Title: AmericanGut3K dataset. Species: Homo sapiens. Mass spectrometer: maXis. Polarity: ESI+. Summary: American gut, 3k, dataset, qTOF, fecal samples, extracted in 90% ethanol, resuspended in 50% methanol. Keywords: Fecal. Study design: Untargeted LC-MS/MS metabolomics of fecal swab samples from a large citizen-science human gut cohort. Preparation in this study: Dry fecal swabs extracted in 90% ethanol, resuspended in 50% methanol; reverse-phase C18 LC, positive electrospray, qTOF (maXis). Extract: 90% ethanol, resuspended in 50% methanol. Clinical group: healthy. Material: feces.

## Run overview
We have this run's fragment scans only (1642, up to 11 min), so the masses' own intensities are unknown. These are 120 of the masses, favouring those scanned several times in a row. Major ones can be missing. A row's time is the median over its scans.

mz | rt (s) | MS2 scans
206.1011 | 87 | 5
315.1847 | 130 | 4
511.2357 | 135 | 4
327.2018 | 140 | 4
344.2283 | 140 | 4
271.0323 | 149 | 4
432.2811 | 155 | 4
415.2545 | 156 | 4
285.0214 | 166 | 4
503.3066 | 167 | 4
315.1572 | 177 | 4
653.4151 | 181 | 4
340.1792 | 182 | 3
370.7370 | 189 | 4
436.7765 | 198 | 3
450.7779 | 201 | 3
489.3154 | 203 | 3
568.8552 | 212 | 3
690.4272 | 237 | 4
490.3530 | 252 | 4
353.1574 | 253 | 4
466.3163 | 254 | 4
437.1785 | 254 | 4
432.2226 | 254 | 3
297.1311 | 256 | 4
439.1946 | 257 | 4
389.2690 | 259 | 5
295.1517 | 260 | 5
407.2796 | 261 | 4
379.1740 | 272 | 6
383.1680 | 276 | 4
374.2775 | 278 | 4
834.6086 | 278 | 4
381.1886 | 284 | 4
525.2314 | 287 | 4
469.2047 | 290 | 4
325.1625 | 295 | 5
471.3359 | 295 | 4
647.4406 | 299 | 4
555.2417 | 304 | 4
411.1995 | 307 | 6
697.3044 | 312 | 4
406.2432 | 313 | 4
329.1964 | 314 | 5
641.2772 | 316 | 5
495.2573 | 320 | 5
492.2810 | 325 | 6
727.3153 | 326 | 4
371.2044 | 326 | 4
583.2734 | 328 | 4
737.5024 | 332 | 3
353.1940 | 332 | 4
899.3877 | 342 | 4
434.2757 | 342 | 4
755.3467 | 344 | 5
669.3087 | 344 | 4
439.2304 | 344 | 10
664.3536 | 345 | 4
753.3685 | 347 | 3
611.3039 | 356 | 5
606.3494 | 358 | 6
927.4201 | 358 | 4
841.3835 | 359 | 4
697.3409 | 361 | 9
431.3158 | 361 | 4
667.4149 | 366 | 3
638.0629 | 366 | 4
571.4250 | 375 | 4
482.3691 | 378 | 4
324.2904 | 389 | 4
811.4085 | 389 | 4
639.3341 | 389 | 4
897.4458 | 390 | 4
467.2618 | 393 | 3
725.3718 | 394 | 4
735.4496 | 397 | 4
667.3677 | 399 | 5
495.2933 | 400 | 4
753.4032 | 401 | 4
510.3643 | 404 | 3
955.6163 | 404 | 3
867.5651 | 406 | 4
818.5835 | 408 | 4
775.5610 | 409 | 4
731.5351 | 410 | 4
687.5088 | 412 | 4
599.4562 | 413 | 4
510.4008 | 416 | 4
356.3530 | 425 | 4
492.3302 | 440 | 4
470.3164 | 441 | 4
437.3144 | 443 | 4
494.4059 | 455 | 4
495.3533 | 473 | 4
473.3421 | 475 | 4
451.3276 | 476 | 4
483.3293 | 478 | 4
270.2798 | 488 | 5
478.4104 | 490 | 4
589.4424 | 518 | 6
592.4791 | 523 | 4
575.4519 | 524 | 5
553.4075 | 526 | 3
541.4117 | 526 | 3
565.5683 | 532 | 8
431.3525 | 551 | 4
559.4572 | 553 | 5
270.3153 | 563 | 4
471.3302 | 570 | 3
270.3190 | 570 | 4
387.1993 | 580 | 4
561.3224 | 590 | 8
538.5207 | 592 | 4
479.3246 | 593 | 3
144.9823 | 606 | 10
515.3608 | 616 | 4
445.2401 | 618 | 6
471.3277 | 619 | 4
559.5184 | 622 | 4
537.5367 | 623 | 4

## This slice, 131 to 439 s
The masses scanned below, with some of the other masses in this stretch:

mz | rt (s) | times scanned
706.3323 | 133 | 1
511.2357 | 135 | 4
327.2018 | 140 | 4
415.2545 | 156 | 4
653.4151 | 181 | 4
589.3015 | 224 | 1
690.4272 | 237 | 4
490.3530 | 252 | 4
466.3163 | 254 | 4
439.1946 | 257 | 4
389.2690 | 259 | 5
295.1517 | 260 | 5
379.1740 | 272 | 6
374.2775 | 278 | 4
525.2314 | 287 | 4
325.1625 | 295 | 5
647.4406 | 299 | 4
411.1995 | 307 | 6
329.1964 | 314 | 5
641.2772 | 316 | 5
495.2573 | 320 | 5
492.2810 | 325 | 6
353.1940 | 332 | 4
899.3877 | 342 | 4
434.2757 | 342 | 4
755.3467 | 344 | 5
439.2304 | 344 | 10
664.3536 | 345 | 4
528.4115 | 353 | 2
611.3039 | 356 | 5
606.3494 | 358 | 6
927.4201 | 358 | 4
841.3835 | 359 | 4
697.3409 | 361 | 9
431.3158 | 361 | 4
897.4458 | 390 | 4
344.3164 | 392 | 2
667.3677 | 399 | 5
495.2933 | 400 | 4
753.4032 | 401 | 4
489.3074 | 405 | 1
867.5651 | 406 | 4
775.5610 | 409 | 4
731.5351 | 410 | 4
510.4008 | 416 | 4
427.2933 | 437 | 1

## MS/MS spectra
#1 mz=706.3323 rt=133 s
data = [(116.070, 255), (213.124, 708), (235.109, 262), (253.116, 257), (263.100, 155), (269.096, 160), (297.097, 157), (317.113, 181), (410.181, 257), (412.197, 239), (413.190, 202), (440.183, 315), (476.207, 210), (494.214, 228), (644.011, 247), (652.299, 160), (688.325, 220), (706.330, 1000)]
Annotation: Tentative formulas, best first: C38H48N3O10+ 0.10. Neutral losses: 3 H2O to 652.299. By mass alone: 116.070 C5H10NO2+.

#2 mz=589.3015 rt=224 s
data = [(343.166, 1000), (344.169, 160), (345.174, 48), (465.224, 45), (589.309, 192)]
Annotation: Tentatively C=CC1=C(C)C(CC2=NC(=Cc3[nH]c(CC4NC(=O)C(C)=C4CC)c(C)c3CCC(=O)O)C(CCC(=O)O)=C2C)NC1=O (C33H40N4O6, [M+H]+). Likely class: Tetrapyrroles and derivatives.
Chance of each structure for C33H40N4O6 [M+H]+: C=CC1=C(C)C(CC2=NC(=Cc3[nH]c(CC4NC(=O)C(C)=C4CC)c(C)c3CCC(=O)O)C(CCC(=O)O)=C2C)NC1=O 0.58; not listed 0.42
Annotated peaks: 343.166: C19H23N2O4+; 465.224: C28H33O6+

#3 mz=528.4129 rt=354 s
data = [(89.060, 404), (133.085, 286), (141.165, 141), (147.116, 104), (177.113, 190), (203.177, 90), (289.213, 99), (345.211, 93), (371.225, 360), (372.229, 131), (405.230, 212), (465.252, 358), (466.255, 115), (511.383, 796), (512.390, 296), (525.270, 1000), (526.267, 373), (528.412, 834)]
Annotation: Ion formula probably C26H58NO9+. This scan alone may not settle the call.

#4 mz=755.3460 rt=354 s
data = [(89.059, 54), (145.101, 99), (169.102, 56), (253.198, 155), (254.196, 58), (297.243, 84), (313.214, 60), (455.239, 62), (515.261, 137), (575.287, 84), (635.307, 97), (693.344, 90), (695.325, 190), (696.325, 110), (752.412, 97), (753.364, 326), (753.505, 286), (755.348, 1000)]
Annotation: Ion formula probably C35H56NaO16+. Another ion of the same compound would help confirm this.

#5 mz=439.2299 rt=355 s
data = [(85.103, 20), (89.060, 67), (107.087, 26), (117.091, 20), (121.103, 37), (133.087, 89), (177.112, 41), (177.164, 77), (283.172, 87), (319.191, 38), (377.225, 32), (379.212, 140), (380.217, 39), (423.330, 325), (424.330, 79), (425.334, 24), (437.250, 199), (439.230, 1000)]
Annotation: Ion formula probably C21H36NaO8+. This scan alone may not settle the call.

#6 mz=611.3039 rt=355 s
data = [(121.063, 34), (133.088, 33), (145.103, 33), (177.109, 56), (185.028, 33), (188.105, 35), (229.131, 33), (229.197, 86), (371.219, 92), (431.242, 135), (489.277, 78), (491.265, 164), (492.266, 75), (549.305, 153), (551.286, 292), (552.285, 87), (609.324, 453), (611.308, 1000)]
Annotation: Neutral losses: C6H12O6 to 431.242.

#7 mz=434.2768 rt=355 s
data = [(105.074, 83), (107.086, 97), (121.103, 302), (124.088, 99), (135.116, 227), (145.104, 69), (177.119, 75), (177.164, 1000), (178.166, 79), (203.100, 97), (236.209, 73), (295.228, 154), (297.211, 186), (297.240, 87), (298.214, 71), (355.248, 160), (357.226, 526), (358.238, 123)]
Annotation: Ion formula probably C21H40NO8+. This scan alone may not settle the call.
Annotated peaks: 135.116: C10H15+; 177.164: C13H21+; 355.248: C20H35O5+ (loss of CH5NO3); 357.226: C19H33O6+ (loss of C2H7NO2)

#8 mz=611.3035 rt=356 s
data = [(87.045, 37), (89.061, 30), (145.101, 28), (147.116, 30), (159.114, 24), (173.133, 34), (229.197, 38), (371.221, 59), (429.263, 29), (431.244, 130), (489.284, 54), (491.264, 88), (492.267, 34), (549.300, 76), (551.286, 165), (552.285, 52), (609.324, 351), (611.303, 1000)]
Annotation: Ion formula probably C29H48NaO12+. This scan alone may not settle the call.

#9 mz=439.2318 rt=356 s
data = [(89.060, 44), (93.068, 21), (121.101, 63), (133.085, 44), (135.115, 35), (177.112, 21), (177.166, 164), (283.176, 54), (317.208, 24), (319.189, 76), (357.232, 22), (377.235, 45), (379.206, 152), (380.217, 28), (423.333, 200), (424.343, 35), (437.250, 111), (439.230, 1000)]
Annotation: Ion formula probably C21H36NaO8+. This scan alone may not settle the call.

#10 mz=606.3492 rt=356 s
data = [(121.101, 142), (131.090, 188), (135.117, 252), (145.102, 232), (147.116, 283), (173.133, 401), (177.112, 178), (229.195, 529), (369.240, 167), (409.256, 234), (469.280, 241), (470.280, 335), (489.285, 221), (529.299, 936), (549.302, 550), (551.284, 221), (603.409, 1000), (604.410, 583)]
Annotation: Ion formula probably C29H52NO12+. This scan alone may not settle the call.

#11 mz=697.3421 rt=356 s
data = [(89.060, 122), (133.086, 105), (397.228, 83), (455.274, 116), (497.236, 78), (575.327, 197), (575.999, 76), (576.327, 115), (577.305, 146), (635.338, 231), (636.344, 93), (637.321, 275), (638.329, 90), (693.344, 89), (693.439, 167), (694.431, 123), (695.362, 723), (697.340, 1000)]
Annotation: Ion formula probably C33H54NaO14+. This scan alone may not settle the call.
Annotated peaks: 89.060: C4H9O2+; 455.274: C26H40NaO5+; 575.327: C25H51O14+; 635.338: C32H52NaO11+ (loss of CH2O3); 697.340: precursor

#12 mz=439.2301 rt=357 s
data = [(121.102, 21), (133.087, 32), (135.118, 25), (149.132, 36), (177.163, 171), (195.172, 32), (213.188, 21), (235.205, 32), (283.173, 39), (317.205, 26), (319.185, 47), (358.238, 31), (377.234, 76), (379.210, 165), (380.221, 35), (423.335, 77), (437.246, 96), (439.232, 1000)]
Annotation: Ion formula probably C21H36NaO8+.
Annotated peaks: 149.132: C11H17+; 177.163: C13H21+; 195.172: C11H24NaO+; 235.205: C16H27O+; 283.173: C12H27O7+; 380.221: C21H32O6+•; 439.232: precursor

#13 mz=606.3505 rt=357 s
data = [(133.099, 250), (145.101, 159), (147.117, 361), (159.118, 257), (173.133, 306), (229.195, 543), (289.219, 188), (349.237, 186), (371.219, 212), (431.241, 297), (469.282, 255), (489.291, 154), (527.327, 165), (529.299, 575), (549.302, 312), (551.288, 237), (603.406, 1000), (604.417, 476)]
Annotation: Ion formula probably C29H52NO12+. This scan alone may not settle the call.

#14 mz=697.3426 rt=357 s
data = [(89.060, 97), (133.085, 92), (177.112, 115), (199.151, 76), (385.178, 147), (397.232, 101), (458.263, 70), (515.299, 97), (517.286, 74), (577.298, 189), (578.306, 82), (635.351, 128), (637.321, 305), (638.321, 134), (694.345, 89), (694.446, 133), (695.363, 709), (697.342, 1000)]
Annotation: Ion formula probably C33H54NaO14+. This scan alone may not settle the call.

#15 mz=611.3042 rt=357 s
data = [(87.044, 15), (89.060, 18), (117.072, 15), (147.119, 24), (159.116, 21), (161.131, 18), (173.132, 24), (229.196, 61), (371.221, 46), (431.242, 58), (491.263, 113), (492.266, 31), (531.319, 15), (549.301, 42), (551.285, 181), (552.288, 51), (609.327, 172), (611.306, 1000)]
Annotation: Ion formula probably C29H48NaO12+. This scan alone may not settle the call.

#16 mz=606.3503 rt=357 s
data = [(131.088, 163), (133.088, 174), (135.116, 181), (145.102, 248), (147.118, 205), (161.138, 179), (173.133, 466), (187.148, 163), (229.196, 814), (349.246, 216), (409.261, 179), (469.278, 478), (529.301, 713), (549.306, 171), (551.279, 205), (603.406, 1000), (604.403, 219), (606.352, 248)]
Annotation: Ion formula probably C29H52NO12+. This scan alone may not settle the call.

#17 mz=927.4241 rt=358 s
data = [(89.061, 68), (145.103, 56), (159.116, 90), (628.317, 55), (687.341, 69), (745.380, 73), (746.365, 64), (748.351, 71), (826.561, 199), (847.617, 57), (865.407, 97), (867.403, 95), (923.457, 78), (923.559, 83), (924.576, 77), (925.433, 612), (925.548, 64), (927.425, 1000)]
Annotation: Neutral losses: C2H4O2 to 867.403. By mass alone: 159.116 C12H15+.

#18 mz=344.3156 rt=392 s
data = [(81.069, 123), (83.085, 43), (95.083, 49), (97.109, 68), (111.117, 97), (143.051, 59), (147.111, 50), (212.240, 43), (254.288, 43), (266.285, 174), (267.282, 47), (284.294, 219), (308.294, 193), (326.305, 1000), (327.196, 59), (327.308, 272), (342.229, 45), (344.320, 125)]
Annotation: Probably Cer 20:0;O2, C20H41NO3, as [M+H]+.
Annotated peaks: 81.069: C6H9+; 83.085: C6H11+; 111.117: C8H15+; 266.285: C18H36N+ (loss of C2H6O3); 284.294: C18H38NO+ (loss of C2H4O2); 308.294: C20H38NO+ (loss of 2 H2O); 326.305: C20H40NO2+ (loss of H2O)

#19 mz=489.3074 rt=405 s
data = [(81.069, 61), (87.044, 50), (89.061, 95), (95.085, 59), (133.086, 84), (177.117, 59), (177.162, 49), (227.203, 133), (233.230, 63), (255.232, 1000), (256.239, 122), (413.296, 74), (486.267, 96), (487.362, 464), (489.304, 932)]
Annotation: Ion formula probably C25H45O9+. This spectrum alone may not be enough to confirm it.
Annotated peaks: 81.069: C6H9+; 87.044: C4H7O2+; 95.085: C7H11+; 255.232: C16H31O2+; 489.304: precursor

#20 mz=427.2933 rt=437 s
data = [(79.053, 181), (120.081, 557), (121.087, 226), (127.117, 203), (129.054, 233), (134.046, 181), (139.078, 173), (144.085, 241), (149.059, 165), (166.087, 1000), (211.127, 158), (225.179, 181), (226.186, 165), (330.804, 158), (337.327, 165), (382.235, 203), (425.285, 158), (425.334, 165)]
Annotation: Neutral losses: C2H7N to 382.235. By mass alone: 166.087 C9H12NO2+, 120.081 C8H10N+, 79.053 C6H7+.

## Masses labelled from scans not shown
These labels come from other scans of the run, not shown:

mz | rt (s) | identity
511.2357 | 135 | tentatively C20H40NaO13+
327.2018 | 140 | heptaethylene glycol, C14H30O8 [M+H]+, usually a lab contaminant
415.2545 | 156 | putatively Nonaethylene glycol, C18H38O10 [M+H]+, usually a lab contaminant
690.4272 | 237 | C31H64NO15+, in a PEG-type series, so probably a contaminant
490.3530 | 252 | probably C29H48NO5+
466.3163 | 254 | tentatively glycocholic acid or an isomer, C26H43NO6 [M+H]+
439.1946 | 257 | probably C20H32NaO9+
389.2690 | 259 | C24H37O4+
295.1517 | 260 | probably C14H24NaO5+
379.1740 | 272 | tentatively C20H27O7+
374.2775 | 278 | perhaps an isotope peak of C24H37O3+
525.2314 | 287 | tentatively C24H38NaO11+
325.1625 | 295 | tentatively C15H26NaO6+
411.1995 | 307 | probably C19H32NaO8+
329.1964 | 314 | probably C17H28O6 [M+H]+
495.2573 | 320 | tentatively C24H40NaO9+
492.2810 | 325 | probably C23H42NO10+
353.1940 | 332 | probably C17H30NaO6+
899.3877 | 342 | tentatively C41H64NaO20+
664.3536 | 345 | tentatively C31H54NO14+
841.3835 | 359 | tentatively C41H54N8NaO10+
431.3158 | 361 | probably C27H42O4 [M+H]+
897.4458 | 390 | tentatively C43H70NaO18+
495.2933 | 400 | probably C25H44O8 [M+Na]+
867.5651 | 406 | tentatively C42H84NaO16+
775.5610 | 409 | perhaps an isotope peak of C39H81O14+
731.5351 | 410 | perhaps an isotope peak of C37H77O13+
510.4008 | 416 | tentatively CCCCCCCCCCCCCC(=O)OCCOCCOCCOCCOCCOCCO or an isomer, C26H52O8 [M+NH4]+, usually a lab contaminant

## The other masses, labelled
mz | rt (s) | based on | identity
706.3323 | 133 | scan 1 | unknown
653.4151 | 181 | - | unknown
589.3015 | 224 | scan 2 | tentatively C=CC1=C(C)C(CC2=NC(=Cc3[nH]c(CC4NC(=O)C(C)=C4CC)c(C)c3CCC(=O)O)C(CCC(=O)O)=C2C)NC1=O, C33H40N4O6 [M+H]+
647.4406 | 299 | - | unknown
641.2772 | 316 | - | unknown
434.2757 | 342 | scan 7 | tentatively C21H40NO8+
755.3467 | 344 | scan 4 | tentatively C35H56NaO16+
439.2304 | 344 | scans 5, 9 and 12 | tentatively C21H36NaO8+
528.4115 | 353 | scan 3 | tentatively C26H58NO9+
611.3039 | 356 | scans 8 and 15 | tentatively C29H48NaO12+
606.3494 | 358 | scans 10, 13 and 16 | tentatively C29H52NO12+
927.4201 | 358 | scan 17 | unknown
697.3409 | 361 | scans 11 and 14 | tentatively C33H54NaO14+
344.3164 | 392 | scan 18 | likely Cer 20:0;O2, C20H41NO3 [M+H]+
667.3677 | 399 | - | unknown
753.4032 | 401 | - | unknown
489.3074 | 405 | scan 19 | tentatively C25H45O9+
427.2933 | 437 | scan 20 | unknown